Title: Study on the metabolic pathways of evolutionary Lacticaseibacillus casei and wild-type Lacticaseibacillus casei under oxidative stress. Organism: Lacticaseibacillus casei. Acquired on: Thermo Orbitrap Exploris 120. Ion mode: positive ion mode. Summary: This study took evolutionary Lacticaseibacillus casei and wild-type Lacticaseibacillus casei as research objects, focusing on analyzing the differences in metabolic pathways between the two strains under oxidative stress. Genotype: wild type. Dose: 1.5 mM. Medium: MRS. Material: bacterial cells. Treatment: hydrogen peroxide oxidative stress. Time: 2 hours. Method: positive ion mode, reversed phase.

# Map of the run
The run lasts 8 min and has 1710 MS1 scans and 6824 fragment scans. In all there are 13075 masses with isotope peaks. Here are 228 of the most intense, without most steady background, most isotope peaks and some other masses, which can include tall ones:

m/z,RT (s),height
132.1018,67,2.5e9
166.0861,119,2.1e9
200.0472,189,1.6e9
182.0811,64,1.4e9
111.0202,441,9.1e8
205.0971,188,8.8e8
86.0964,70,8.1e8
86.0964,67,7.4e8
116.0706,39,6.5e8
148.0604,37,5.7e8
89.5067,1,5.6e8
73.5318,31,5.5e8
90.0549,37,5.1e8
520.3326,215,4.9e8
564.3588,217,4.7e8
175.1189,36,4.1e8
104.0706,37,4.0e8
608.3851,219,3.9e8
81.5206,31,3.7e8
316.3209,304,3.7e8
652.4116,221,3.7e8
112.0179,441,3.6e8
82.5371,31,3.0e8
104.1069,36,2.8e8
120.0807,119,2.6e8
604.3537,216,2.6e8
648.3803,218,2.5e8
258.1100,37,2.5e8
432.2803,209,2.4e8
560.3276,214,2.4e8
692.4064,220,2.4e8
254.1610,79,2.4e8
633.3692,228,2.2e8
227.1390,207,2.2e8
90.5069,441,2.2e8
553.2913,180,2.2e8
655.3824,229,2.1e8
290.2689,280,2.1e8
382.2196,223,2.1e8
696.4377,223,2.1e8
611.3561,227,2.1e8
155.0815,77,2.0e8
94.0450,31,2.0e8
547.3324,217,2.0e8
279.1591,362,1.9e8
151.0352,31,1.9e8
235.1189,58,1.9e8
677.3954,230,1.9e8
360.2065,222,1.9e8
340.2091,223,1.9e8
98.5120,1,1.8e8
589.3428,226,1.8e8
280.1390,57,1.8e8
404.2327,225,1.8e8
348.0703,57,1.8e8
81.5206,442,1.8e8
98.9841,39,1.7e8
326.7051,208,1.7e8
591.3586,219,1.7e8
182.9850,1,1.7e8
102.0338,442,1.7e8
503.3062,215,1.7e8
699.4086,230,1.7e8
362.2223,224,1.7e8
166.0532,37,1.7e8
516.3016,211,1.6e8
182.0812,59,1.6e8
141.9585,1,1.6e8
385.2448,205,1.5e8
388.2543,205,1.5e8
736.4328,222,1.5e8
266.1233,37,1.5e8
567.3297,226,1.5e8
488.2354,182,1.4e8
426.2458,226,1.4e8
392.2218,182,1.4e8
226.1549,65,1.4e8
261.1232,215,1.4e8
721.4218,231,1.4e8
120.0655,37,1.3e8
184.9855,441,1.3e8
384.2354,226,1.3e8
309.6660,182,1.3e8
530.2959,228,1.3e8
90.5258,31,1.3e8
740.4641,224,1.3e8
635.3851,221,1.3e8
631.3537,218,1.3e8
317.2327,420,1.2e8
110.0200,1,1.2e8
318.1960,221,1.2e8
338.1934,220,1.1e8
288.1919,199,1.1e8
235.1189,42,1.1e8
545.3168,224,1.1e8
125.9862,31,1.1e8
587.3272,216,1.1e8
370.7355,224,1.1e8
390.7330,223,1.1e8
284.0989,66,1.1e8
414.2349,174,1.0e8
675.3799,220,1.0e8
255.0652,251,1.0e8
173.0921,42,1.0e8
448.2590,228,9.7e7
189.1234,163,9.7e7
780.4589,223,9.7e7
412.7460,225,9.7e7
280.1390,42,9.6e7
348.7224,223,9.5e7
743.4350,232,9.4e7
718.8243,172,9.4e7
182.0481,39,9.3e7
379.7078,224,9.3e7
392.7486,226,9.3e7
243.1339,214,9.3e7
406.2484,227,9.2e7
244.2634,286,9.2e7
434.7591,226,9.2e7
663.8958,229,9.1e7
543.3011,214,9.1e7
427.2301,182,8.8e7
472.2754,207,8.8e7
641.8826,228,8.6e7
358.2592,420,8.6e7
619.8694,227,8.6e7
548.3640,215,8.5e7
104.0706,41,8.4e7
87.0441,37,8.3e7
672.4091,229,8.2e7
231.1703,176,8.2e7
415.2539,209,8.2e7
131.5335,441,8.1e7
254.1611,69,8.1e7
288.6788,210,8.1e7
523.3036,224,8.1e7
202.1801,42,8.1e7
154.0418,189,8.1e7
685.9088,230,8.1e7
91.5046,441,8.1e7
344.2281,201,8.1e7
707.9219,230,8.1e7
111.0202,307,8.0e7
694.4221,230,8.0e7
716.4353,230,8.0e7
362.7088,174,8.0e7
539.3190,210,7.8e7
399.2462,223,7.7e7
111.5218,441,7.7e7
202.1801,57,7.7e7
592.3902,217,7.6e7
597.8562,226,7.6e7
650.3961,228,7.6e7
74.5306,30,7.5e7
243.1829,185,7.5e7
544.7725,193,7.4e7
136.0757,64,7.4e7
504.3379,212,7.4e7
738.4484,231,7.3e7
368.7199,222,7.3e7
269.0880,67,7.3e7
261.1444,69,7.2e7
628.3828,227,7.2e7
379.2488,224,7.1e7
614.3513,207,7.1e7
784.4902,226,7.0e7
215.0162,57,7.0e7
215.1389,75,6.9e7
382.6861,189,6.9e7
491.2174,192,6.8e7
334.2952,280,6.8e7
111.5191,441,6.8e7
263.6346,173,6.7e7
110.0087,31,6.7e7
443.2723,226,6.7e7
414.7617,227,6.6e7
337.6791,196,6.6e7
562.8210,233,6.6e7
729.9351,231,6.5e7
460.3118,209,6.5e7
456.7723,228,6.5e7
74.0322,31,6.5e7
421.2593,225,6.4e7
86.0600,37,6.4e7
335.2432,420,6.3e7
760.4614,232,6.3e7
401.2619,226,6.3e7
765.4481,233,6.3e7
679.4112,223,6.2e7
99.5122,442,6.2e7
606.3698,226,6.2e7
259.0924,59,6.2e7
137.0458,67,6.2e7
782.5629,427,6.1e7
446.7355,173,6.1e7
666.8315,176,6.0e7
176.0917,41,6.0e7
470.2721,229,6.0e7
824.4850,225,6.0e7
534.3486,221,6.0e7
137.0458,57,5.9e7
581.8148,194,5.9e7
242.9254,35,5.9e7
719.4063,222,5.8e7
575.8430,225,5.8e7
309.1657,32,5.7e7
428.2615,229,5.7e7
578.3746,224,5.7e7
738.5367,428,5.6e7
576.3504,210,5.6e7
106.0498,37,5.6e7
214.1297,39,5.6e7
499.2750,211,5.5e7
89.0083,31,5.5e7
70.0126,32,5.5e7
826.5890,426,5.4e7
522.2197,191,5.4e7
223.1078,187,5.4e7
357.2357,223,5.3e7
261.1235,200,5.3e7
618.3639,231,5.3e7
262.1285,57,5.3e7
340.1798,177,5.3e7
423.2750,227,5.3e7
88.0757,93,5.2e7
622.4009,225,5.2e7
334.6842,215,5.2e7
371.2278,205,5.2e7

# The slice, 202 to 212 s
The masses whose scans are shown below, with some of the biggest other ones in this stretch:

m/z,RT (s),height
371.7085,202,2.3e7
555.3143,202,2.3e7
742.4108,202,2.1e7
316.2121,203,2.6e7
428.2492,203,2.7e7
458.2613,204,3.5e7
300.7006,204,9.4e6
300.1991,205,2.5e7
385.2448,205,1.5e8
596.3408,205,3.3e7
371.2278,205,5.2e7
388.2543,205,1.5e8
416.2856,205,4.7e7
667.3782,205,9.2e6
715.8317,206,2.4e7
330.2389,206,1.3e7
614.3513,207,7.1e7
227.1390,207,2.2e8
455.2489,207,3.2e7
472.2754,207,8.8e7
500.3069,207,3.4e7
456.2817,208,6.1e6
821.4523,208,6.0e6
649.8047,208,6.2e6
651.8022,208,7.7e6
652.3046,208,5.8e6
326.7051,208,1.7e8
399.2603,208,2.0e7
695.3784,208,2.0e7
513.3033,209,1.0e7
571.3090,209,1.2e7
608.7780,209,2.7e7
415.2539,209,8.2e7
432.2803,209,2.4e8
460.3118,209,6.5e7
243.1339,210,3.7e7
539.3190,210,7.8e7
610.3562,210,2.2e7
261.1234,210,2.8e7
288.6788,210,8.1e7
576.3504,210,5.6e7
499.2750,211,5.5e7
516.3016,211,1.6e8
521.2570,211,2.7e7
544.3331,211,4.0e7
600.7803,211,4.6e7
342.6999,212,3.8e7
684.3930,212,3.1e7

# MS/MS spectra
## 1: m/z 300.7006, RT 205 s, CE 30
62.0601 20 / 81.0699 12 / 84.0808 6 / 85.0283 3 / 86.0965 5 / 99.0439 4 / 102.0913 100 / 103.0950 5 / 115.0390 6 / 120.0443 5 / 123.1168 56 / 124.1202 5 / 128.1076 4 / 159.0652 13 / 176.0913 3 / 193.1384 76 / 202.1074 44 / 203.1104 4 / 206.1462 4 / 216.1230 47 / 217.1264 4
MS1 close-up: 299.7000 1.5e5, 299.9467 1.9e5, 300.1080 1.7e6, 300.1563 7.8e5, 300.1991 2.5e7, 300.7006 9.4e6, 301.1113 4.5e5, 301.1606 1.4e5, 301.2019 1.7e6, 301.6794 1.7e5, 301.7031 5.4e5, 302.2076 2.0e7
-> Small ions: 84.0808 C5H10N+, 81.0699 C6H9+, 62.0601 C2H8NO+. The spectrum may be mixed.

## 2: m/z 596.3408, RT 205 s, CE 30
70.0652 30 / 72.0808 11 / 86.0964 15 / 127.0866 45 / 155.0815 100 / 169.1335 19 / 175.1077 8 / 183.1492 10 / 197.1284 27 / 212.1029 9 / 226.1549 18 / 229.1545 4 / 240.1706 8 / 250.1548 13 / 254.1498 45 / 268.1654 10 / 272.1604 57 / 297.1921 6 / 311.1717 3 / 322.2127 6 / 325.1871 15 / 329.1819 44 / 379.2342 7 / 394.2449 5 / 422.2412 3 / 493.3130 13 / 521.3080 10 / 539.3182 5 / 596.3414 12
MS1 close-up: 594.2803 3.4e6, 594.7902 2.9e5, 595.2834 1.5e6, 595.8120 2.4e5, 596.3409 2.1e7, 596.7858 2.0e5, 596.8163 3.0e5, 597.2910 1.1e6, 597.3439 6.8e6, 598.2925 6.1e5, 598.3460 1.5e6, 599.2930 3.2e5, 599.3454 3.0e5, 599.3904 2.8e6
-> Likely formula C27H45N7O8 ([M+H]+, ion C27H46N7O8+). Estimated probability 0.77.
Fragment ions: m/z 70.0652 C4H8N+ | m/z 72.0808 C4H10N+ | m/z 86.0964 C5H12N+ | m/z 127.0866 C6H11N2O+ | m/z 155.0815 C7H11N2O2+ | m/z 169.1335 C9H17N2O+ | m/z 175.1077 C7H15N2O3+ | m/z 183.1492 C10H19N2O+ | m/z 197.1284 C10H17N2O2+ | m/z 212.1029 C9H14N3O3+ | m/z 226.1549 C11H20N3O2+ | m/z 229.1545 C11H21N2O3+ | m/z 240.1706 C12H22N3O2+ | m/z 250.1548 C13H20N3O2+ | m/z 254.1498 C12H20N3O3+ | m/z 268.1654 C13H22N3O3+ | m/z 272.1604 C12H22N3O4+ | m/z 297.1921 C14H25N4O3+ | m/z 322.2127 C17H28N3O3+ | m/z 325.1871 C15H25N4O4+ | m/z 329.1819 C14H25N4O5+ | m/z 379.2342 C19H31N4O4+ | m/z 394.2449 C19H32N5O4+ | m/z 493.3130 C24H41N6O5+ | m/z 521.3080 C25H41N6O6+ (C2H5NO2 lost) | m/z 539.3182 C25H43N6O7+ (C2H3NO lost) | m/z 596.3414 precursor

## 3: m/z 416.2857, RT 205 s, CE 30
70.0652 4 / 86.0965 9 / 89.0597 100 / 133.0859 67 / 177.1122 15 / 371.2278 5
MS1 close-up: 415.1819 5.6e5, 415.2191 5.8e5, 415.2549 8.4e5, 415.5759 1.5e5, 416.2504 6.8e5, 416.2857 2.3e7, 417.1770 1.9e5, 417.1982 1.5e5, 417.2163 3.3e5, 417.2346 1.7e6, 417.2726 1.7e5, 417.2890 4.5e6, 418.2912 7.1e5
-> Likely formula C18H38O9 ([M+NH4]+, ion C18H42NO9+). Estimated probability 0.82. Class: Organooxygen compounds.
Fragment ions: m/z 89.0597 C4H9O2+ | m/z 133.0859 C6H13O3+ | m/z 177.1122 C8H17O4+ | m/z 371.2278 C16H35O9+ (C2H7N lost)
Candidates for C18H38O9 [M+NH4]+, with the chance of each: 3,6,9,12,15,18,21,24-octaoxahexacosan-1-ol, CCOCCOCCOCCOCCOCCOCCOCCOCCO 0.41 | something else 0.59

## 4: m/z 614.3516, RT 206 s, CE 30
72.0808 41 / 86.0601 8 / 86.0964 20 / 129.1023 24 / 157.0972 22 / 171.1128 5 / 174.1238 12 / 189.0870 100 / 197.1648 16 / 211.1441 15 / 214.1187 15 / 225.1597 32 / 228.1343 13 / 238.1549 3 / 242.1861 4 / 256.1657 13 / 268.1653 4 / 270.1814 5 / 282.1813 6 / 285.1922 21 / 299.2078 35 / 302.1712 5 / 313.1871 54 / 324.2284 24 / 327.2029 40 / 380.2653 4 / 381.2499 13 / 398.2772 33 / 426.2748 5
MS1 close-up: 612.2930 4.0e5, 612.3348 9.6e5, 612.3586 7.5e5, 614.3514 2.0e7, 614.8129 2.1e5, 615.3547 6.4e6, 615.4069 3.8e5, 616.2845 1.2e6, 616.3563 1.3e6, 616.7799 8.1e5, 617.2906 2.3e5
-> Likely formula C27H47N7O9 ([M+H]+, ion C27H48N7O9+). Estimated probability 0.89.
Fragment ions: m/z 72.0808 C4H10N+ | m/z 86.0601 C4H8NO+ | m/z 86.0964 C5H12N+ | m/z 129.1023 C6H13N2O+ | m/z 157.0972 C7H13N2O2+ | m/z 171.1128 C8H15N2O2+ | m/z 174.1238 C7H16N3O2+ | m/z 189.0870 C7H13N2O4+ | m/z 197.1648 C11H21N2O+ | m/z 211.1441 C11H19N2O2+ | m/z 214.1187 C9H16N3O3+ | m/z 225.1597 C12H21N2O2+ | m/z 228.1343 C10H18N3O3+ | m/z 242.1861 C12H24N3O2+ | m/z 256.1657 C12H22N3O3+ | m/z 268.1653 C13H22N3O3+ | m/z 270.1814 C13H24N3O3+ | m/z 282.1813 C14H24N3O3+ | m/z 285.1922 C13H25N4O3+ | m/z 299.2078 C14H27N4O3+ | m/z 302.1712 C13H24N3O5+ | m/z 313.1871 C14H25N4O4+ | m/z 324.2284 C17H30N3O3+ | m/z 327.2029 C15H27N4O4+ | m/z 381.2499 C19H33N4O4+ | m/z 426.2748 C25H36N3O3+

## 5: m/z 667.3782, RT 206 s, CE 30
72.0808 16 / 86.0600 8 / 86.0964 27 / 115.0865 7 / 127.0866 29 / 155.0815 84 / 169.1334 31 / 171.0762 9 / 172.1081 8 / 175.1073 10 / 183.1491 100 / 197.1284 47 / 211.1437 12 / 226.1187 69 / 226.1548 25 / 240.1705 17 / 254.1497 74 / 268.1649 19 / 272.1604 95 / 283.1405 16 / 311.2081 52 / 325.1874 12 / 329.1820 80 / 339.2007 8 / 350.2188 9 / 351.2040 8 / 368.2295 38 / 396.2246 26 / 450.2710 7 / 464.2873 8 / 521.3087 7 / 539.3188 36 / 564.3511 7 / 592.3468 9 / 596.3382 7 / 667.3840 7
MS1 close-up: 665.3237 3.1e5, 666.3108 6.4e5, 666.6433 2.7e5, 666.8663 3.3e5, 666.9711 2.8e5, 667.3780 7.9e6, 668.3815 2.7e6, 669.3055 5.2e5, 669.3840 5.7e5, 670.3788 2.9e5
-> Likely formula C30H50N8O9 ([M+H]+, ion C30H51N8O9+). Estimated probability 0.83. Class: Polypeptides.
Fragment ions: m/z 72.0808 C4H10N+ | m/z 86.0600 C4H8NO+ | m/z 86.0964 C5H12N+ | m/z 115.0865 C5H11N2O+ | m/z 127.0866 C6H11N2O+ | m/z 155.0815 C7H11N2O2+ | m/z 169.1334 C9H17N2O+ | m/z 171.0762 C7H11N2O3+ | m/z 172.1081 C7H14N3O2+ | m/z 175.1073 C7H15N2O3+ | m/z 183.1491 C10H19N2O+ | m/z 197.1284 C10H17N2O2+ | m/z 211.1437 C11H19N2O2+ | m/z 226.1187 C10H16N3O3+ | m/z 226.1548 C11H20N3O2+ | m/z 240.1705 C12H22N3O2+ | m/z 254.1497 C12H20N3O3+ | m/z 268.1649 C13H22N3O3+ | m/z 272.1604 C12H22N3O4+ | m/z 311.2081 C15H27N4O3+ | m/z 329.1820 C14H25N4O5+ | m/z 339.2007 C15H31O8+ | m/z 350.2188 C17H28N5O3+ | m/z 351.2040 C18H23N8+ | m/z 368.2295 C17H30N5O4+ | m/z 396.2246 C18H30N5O5+ | m/z 464.2873 C23H38N5O5+ | m/z 521.3087 C25H41N6O6+ | m/z 539.3188 C25H43N6O7+ | m/z 564.3511 C27H46N7O6+ | m/z 667.3840 precursor

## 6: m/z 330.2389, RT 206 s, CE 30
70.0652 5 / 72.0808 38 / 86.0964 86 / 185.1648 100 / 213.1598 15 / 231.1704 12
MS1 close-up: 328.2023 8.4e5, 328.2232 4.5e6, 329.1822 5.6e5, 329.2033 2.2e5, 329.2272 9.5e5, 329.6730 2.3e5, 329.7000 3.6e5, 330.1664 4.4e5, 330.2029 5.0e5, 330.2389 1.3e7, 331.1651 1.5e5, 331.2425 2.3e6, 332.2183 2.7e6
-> Likely formula C16H31N3O4 ([M+H]+, ion C16H32N3O4+). Estimated probability 0.99.
Fragment ions: m/z 70.0652 C4H8N+ | m/z 72.0808 C4H10N+ | m/z 86.0964 C5H12N+ | m/z 185.1648 C10H21N2O+ | m/z 213.1598 C11H21N2O2+ | m/z 231.1704 C11H23N2O3+ (C5H9NO lost)
Candidates for C16H31N3O4 [M+H]+, with the chance of each: Leu-Val-Val, CC(C)CC(N)C(=O)NC(C(=O)NC(C(=O)O)C(C)C)C(C)C 0.11 | Ile-Val-Val, CCC(C)C(N)C(=O)NC(C(=O)NC(C(=O)O)C(C)C)C(C)C 0.05 | Val-Ile-Val, CCC(C)C(NC(=O)C(N)C(C)C)C(=O)NC(C(=O)O)C(C)C 0.05 | Val-Leu-Val, CC(C)CC(NC(=O)C(N)C(C)C)C(=O)NC(C(=O)O)C(C)C 0.03 | something else 0.76

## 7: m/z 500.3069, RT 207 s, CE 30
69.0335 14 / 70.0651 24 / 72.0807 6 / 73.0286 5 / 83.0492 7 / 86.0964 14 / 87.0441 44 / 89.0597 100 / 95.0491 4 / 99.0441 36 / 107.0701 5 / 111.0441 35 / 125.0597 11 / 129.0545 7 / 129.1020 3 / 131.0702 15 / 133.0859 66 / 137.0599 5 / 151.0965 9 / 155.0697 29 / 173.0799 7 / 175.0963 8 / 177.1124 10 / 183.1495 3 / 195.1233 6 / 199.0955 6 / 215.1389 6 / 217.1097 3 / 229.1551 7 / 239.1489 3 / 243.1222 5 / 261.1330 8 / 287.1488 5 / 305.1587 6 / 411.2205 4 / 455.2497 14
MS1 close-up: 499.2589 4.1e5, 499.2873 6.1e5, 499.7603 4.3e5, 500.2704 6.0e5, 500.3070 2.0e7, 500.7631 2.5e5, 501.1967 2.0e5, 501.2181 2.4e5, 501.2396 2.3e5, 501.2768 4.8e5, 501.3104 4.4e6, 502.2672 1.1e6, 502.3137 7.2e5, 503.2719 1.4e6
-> Best ion formula, uncertain: C22H46NO11+. Estimated probability 0.64.
Fragment ions: m/z 69.0335 C4H5O+ | m/z 73.0286 C3H5O2+ | m/z 83.0492 C5H7O+ | m/z 87.0441 C4H7O2+ | m/z 89.0597 C4H9O2+ | m/z 95.0491 C6H7O+ | m/z 99.0441 C5H7O2+ | m/z 107.0701 C4H11O3+ | m/z 111.0441 C6H7O2+ | m/z 125.0597 C7H9O2+ | m/z 129.0545 C6H9O3+ | m/z 131.0702 C6H11O3+ | m/z 133.0859 C6H13O3+ | m/z 137.0599 C8H9O2+ | m/z 151.0965 C6H15O4+ | m/z 155.0697 C8H11O3+ | m/z 173.0799 C8H13O4+ | m/z 175.0963 C8H15O4+ | m/z 177.1124 C8H17O4+ | m/z 195.1233 C8H19O5+ | m/z 199.0955 C10H15O4+ | m/z 243.1222 C12H19O5+ | m/z 261.1330 C12H21O6+ | m/z 455.2497 C20H39O11+ (C2H7N lost)

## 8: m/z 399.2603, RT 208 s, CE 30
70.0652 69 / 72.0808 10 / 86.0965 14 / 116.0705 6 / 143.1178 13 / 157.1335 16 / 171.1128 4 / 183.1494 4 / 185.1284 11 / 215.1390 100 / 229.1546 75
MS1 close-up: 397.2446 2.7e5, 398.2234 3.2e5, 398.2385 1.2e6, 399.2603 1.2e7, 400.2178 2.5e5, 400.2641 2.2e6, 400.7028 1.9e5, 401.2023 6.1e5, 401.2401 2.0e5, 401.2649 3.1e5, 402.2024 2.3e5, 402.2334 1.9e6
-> [M+H]+ of C19H34N4O5; a weak lead is CCC(C)C(NC(=O)C1CCCN1C(=O)C(NC(=O)C(C)N)C(C)C)C(=O)O or something close to it. Estimated probability 0.52.
Fragment ions: m/z 70.0652 C4H8N+ | m/z 72.0808 C4H10N+ | m/z 86.0965 C5H12N+ | m/z 116.0705 C5H10NO2+ | m/z 143.1178 C7H15N2O+ | m/z 157.1335 C8H17N2O+ | m/z 185.1284 C9H17N2O2+ | m/z 215.1390 C10H19N2O3+ | m/z 229.1546 C11H21N2O3+
Candidates for C19H34N4O5 [M+H]+, with the chance of each: CCC(C)C(NC(=O)C1CCCN1C(=O)C(NC(=O)C(C)N)C(C)C)C(=O)O 0.12 | CCC(C)C(NC(=O)C1CCCN1C(=O)C(C)NC(=O)C(N)C(C)C)C(=O)O (in silico) 0.04 | something else 0.84

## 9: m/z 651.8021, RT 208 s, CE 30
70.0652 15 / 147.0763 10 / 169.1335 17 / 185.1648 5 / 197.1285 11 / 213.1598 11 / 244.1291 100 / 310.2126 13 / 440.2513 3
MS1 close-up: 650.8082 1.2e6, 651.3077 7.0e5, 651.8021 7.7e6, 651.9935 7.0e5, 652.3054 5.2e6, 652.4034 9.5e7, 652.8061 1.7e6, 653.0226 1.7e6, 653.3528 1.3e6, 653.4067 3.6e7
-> Small ions: 169.1335 C9H17N2O+, 147.0763 C5H11N2O3+, 70.0652 C4H8N+. The spectrum may be mixed.

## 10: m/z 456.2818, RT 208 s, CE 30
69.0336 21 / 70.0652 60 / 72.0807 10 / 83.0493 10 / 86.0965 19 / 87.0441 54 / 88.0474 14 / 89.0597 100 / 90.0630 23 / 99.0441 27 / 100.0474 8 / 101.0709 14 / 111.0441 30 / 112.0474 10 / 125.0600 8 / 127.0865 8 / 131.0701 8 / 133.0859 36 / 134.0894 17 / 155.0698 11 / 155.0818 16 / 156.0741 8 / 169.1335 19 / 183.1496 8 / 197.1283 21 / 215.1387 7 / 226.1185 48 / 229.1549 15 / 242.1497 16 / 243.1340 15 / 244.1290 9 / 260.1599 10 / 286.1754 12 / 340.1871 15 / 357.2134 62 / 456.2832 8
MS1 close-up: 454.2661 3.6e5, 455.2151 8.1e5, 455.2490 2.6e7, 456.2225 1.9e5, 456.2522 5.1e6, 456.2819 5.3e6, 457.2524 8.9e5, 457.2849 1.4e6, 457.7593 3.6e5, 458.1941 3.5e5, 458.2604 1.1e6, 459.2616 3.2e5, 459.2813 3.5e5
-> Best ion formula, uncertain: C21H38N5O6+. Estimated probability 0.51. The spectrum may be mixed.
Fragment ions: m/z 69.0336 C4H5O+ | m/z 70.0652 C4H8N+ | m/z 72.0807 C4H10N+ | m/z 83.0493 C5H7O+ | m/z 86.0965 C5H12N+ | m/z 87.0441 C4H7O2+ | m/z 99.0441 C5H7O2+ | m/z 101.0709 C4H9N2O+ | m/z 111.0441 C6H7O2+ | m/z 125.0600 C7H9O2+ | m/z 127.0865 C6H11N2O+ | m/z 131.0701 C6H11O3+ | m/z 155.0698 C8H11O3+ | m/z 155.0818 C7H11N2O2+ | m/z 169.1335 C9H17N2O+ | m/z 183.1496 C10H19N2O+ | m/z 197.1283 C10H17N2O2+ | m/z 215.1387 C10H19N2O3+ | m/z 226.1185 C10H16N3O3+ | m/z 229.1549 C11H21N2O3+ | m/z 242.1497 C11H20N3O3+ | m/z 243.1340 C11H19N2O4+ | m/z 244.1290 C10H18N3O4+ | m/z 260.1599 C11H22N3O4+ | m/z 286.1754 C13H24N3O4+ | m/z 340.1871 C16H26N3O5+ | m/z 357.2134 C16H29N4O5+ (C5H9NO lost) | m/z 456.2832 precursor

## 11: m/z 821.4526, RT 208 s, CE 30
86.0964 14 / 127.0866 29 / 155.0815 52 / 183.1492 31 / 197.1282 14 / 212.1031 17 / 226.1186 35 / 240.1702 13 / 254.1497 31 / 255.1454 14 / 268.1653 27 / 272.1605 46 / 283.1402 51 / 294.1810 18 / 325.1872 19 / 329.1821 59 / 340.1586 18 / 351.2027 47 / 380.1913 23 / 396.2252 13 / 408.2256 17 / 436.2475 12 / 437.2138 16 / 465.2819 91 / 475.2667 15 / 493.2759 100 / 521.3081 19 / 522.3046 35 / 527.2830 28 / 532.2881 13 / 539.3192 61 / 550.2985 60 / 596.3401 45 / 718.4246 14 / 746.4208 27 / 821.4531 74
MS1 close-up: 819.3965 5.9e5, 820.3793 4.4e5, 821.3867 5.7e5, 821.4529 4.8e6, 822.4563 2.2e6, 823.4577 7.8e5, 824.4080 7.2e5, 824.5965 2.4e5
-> Precursor loses C2H5NO2 to 746.4208. Small ions: 155.0815 C7H11N2O2+, 127.0866 C6H11N2O+, 86.0964 C5H12N+.

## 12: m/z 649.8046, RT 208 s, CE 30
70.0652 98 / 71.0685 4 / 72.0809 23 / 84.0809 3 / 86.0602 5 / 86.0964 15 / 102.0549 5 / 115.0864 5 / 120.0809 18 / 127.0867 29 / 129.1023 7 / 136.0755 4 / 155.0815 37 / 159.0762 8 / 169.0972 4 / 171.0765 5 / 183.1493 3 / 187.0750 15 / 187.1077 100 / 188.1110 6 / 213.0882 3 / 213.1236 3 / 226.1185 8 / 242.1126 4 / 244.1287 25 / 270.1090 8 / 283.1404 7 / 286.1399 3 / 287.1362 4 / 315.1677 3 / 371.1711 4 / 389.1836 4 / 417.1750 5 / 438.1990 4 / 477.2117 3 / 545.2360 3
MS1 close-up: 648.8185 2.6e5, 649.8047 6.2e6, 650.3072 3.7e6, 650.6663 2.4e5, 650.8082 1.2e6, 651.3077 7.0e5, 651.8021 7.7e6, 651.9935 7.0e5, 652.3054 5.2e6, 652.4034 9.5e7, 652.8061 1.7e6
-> Small ions: 171.0765 C7H11N2O3+, 159.0762 C6H11N2O3+, 155.0815 C7H11N2O2+, 129.1023 C6H13N2O+, 127.0867 C6H11N2O+, 120.0809 C8H10N+, 86.0964 C5H12N+, 86.0602 C4H8NO+, 72.0809 C4H10N+, 70.0652 C4H8N+. Often a marker: 120.0809 (phenylalanine immonium), 86.0964 (leucine or isoleucine immonium), 70.0652 (proline immonium); isomers are possible.

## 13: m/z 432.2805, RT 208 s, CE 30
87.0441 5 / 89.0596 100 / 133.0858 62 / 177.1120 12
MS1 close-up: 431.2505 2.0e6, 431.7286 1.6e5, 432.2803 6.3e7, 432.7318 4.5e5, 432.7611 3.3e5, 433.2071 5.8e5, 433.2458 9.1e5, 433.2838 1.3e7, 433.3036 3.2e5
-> Likely Nonaethylene glycol, OCCOCCOCCOCCOCCOCCOCCOCCOCCO (C18H38O10, [M+NH4]+). Estimated probability 0.88.
Fragment ions: m/z 87.0441 C4H7O2+ | m/z 89.0596 C4H9O2+ (*CCOCCO) | m/z 133.0858 C6H13O3+ (*CCOCCOCCO) | m/z 177.1120 C8H17O4+ (*CCOCCOCCOCCO)
Candidates for C18H38O10 [M+NH4]+, with the chance of each: Nonaethylene glycol, OCCOCCOCCOCCOCCOCCOCCOCCOCCO 0.88 | something else 0.12

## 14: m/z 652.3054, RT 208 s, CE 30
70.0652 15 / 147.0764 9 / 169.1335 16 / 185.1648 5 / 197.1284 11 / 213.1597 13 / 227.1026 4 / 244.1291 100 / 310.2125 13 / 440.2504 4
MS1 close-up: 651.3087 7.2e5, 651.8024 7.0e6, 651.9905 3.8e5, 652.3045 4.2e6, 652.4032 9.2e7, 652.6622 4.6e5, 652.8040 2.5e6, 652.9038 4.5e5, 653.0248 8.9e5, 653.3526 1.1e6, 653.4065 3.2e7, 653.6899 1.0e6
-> Best ion formula, uncertain: C27H47KN7O9+. Another ion of the same compound would help confirm this. Estimated probability 0.57. The spectrum may be mixed.
Fragment ions: m/z 70.0652 C4H8N+ | m/z 147.0764 C5H11N2O3+ | m/z 169.1335 C9H17N2O+ | m/z 185.1648 C10H21N2O+ | m/z 197.1284 C10H17N2O2+ | m/z 213.1597 C11H21N2O2+

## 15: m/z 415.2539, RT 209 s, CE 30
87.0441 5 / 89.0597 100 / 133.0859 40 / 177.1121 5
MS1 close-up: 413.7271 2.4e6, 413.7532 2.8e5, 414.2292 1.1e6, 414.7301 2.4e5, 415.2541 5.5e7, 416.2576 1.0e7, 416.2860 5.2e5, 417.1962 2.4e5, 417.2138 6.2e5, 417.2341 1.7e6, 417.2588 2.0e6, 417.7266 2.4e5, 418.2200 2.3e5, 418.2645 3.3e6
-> Appears at about the same time as scan 13, and the two masses fit one molecule, C18H38O10, as [M+NH4]+ there and [M+H]+ here. Best structure, with high confidence: Nonaethylene glycol, OCCOCCOCCOCCOCCOCCOCCOCCOCCO (C18H38O10, [M+H]+). Estimated probability 0.92. Class: Organooxygen compounds.
Fragment ions: m/z 87.0441 C4H7O2+ | m/z 89.0597 C4H9O2+ (*CCOCCO) | m/z 133.0859 C6H13O3+ (*CCOCCOCCO) | m/z 177.1121 C8H17O4+ (*CCOCCOCCOCCO)
Candidates for C18H38O10 [M+H]+, with the chance of each: Nonaethylene glycol, OCCOCCOCCOCCOCCOCCOCCOCCOCCO 0.92 | something else 0.08

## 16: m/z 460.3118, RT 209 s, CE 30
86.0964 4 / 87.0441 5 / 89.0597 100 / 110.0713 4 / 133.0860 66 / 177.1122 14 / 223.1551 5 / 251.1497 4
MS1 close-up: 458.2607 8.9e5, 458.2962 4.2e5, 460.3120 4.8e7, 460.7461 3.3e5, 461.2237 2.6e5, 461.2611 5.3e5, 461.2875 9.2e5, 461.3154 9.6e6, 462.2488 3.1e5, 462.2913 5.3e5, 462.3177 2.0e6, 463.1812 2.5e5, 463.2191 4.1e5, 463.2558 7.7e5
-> [M+NH4]+ of C20H42O10; best candidate, uncertain: PEG-10EO, CCOCCOCCOCCOCCOCCOCCOCCOCCOCCO. Estimated probability 0.53.
Fragment ions: m/z 87.0441 C4H7O2+ | m/z 89.0597 C4H9O2+ | m/z 133.0860 C6H13O3+ | m/z 177.1122 C8H17O4+ | m/z 251.1497 C11H23O6+
Candidates for C20H42O10 [M+NH4]+, with the chance of each: PEG-10EO, CCOCCOCCOCCOCCOCCOCCOCCOCCOCCO 0.53 | something else 0.47

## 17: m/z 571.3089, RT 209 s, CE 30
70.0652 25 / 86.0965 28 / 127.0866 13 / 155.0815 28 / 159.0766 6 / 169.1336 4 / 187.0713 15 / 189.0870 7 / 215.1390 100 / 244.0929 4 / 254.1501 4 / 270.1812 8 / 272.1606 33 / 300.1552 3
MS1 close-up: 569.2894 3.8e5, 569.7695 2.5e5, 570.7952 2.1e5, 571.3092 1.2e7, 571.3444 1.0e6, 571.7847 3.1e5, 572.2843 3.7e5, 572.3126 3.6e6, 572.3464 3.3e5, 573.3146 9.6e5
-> Best ion formula, uncertain: C25H43N6O9+. Estimated probability 0.86.
Fragment ions: m/z 70.0652 C4H8N+ | m/z 86.0965 C5H12N+ | m/z 127.0866 C6H11N2O+ | m/z 155.0815 C7H11N2O2+ | m/z 159.0766 C6H11N2O3+ | m/z 187.0713 C7H11N2O4+ | m/z 189.0870 C7H13N2O4+ | m/z 215.1390 C10H19N2O3+ | m/z 270.1812 C13H24N3O3+ | m/z 272.1606 C12H22N3O4+

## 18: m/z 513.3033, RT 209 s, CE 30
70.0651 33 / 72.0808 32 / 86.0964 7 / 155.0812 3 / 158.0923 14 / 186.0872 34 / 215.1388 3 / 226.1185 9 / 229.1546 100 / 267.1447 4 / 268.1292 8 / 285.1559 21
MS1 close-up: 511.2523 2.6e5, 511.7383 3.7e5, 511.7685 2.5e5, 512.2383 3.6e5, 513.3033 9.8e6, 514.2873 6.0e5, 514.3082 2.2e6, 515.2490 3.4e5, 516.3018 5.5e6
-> Best ion formula, uncertain: C23H41N6O7+. Estimated probability 0.59.
Fragment ions: m/z 70.0651 C4H8N+ | m/z 72.0808 C4H10N+ | m/z 86.0964 C5H12N+ | m/z 158.0923 C6H12N3O2+ | m/z 186.0872 C7H12N3O3+ | m/z 226.1185 C10H16N3O3+ | m/z 229.1546 C11H21N2O3+ | m/z 268.1292 C12H18N3O4+ | m/z 285.1559 C12H21N4O4+

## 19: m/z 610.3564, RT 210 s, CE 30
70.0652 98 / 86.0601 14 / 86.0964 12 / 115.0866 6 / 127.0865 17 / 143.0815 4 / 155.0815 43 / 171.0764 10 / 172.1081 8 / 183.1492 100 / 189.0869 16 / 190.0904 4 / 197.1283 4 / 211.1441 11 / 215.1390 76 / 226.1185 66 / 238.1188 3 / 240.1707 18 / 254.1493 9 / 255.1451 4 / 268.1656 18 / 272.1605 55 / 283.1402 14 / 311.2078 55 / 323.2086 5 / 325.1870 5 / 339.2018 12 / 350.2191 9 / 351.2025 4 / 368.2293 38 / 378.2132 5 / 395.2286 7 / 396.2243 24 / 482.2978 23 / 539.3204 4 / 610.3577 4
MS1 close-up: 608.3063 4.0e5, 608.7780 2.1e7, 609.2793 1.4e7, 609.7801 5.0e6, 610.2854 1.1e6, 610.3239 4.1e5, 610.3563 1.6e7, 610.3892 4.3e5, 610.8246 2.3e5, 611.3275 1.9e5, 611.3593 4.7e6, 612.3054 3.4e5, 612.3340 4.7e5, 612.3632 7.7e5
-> Likely formula C28H47N7O8 ([M+H]+, ion C28H48N7O8+). Estimated probability 0.89.
Fragment ions: m/z 70.0652 C4H8N+ | m/z 86.0601 C4H8NO+ | m/z 86.0964 C5H12N+ | m/z 115.0866 C5H11N2O+ | m/z 127.0865 C6H11N2O+ | m/z 155.0815 C7H11N2O2+ | m/z 171.0764 C7H11N2O3+ | m/z 172.1081 C7H14N3O2+ | m/z 183.1492 C10H19N2O+ | m/z 189.0869 C7H13N2O4+ | m/z 197.1283 C10H17N2O2+ | m/z 211.1441 C11H19N2O2+ | m/z 215.1390 C10H19N2O3+ | m/z 226.1185 C10H16N3O3+ | m/z 240.1707 C12H22N3O2+ | m/z 254.1493 C12H20N3O3+ | m/z 255.1451 C11H19N4O3+ | m/z 268.1656 C13H22N3O3+ | m/z 272.1605 C12H22N3O4+ | m/z 283.1402 C12H19N4O4+ | m/z 311.2078 C15H27N4O3+ | m/z 325.1870 C15H25N4O4+ | m/z 350.2191 C17H28N5O3+ | m/z 351.2025 C17H27N4O4+ | m/z 368.2293 C17H30N5O4+ | m/z 395.2286 C19H31N4O5+ | m/z 396.2243 C18H30N5O5+ | m/z 482.2978 C23H40N5O6+ | m/z 610.3577 precursor

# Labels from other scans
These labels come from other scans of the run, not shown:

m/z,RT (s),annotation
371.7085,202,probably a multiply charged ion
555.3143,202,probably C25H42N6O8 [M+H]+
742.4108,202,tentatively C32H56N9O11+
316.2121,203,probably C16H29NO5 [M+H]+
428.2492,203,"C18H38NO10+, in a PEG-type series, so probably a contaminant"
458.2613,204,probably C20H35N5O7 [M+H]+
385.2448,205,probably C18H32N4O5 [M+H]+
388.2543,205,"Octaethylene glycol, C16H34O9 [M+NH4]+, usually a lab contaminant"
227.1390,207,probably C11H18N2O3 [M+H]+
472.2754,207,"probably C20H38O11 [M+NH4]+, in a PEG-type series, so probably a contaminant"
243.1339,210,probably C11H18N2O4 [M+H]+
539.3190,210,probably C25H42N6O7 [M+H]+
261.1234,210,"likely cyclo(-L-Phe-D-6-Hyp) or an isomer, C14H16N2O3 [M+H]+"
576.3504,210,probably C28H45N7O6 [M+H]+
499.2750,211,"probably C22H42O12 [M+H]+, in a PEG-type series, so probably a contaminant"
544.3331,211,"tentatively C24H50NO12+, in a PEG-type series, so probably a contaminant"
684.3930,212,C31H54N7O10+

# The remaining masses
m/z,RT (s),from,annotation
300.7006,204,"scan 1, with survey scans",probably an isotope peak of 300.1991
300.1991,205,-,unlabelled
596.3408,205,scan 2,probably C27H45N7O8 [M+H]+
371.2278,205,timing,"probably [M+H]+ of the molecule that gives 388.2543 (Octaethylene glycol), usually a lab contaminant"
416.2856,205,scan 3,"probably C18H38O9 [M+NH4]+, in a PEG-type series, so probably a contaminant"
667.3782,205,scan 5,probably C30H50N8O9 [M+H]+
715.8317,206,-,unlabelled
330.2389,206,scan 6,probably C16H31N3O4 [M+H]+
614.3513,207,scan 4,probably C27H47N7O9 [M+H]+
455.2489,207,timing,"probably [M+H]+ of the molecule that gives 472.2754 (C20H38O11), in a PEG-type series, so probably a contaminant"
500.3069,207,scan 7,"tentatively C22H46NO11+, in a PEG-type series, so probably a contaminant"
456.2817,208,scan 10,tentatively C21H38N5O6+ (the spectrum may be mixed)
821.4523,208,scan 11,unlabelled
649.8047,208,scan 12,unlabelled
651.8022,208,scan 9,unlabelled
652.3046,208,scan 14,tentatively C27H47KN7O9+ (the spectrum may be mixed)
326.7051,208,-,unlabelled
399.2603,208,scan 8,"tentatively CCC(C)C(NC(=O)C1CCCN1C(=O)C(NC(=O)C(C)N)C(C)C)C(=O)O or an isomer, C19H34N4O5 [M+H]+"
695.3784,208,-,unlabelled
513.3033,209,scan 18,tentatively C23H41N6O7+
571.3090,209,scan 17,tentatively C25H43N6O9+
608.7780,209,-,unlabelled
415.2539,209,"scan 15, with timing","probably [M+H]+ of the molecule that gives 432.2803 (likely Nonaethylene glycol), usually a lab contaminant"
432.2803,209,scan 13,"likely Nonaethylene glycol, C18H38O10 [M+NH4]+, usually a lab contaminant"
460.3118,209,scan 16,"tentatively PEG-10EO, C20H42O10 [M+NH4]+, usually a lab contaminant"
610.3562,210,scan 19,probably C28H47N7O8 [M+H]+
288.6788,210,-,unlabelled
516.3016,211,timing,"probably [M+NH4]+ of the molecule that gives 499.2750 (C22H42O12), in a PEG-type series, so probably a contaminant"
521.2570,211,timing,"probably [M+Na]+ of the molecule that gives 499.2750 (C22H42O12), in a PEG-type series, so probably a contaminant"
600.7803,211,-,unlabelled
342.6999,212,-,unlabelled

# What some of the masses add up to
- At 205 s, 2 masses probably come from one molecule, Octaethylene glycol (C16H34O9), usually a lab contaminant: 388.2543 [M+NH4]+ and 371.2278 [M+H]+.
- At 207 s, 2 masses probably come from one molecule, C20H38O11, in a PEG-type series, so probably a contaminant: 472.2754 [M+NH4]+ and 455.2489 [M+H]+.
- At 209 s, 2 masses probably come from one molecule, likely Nonaethylene glycol (C18H38O10), usually a lab contaminant: 432.2803 [M+NH4]+ and 415.2539 [M+H]+.
- At 211 s, 3 masses probably come from one molecule, C22H42O12, in a PEG-type series, so probably a contaminant: 499.2750 [M+H]+, 521.2570 [M+Na]+ and 516.3016 [M+NH4]+.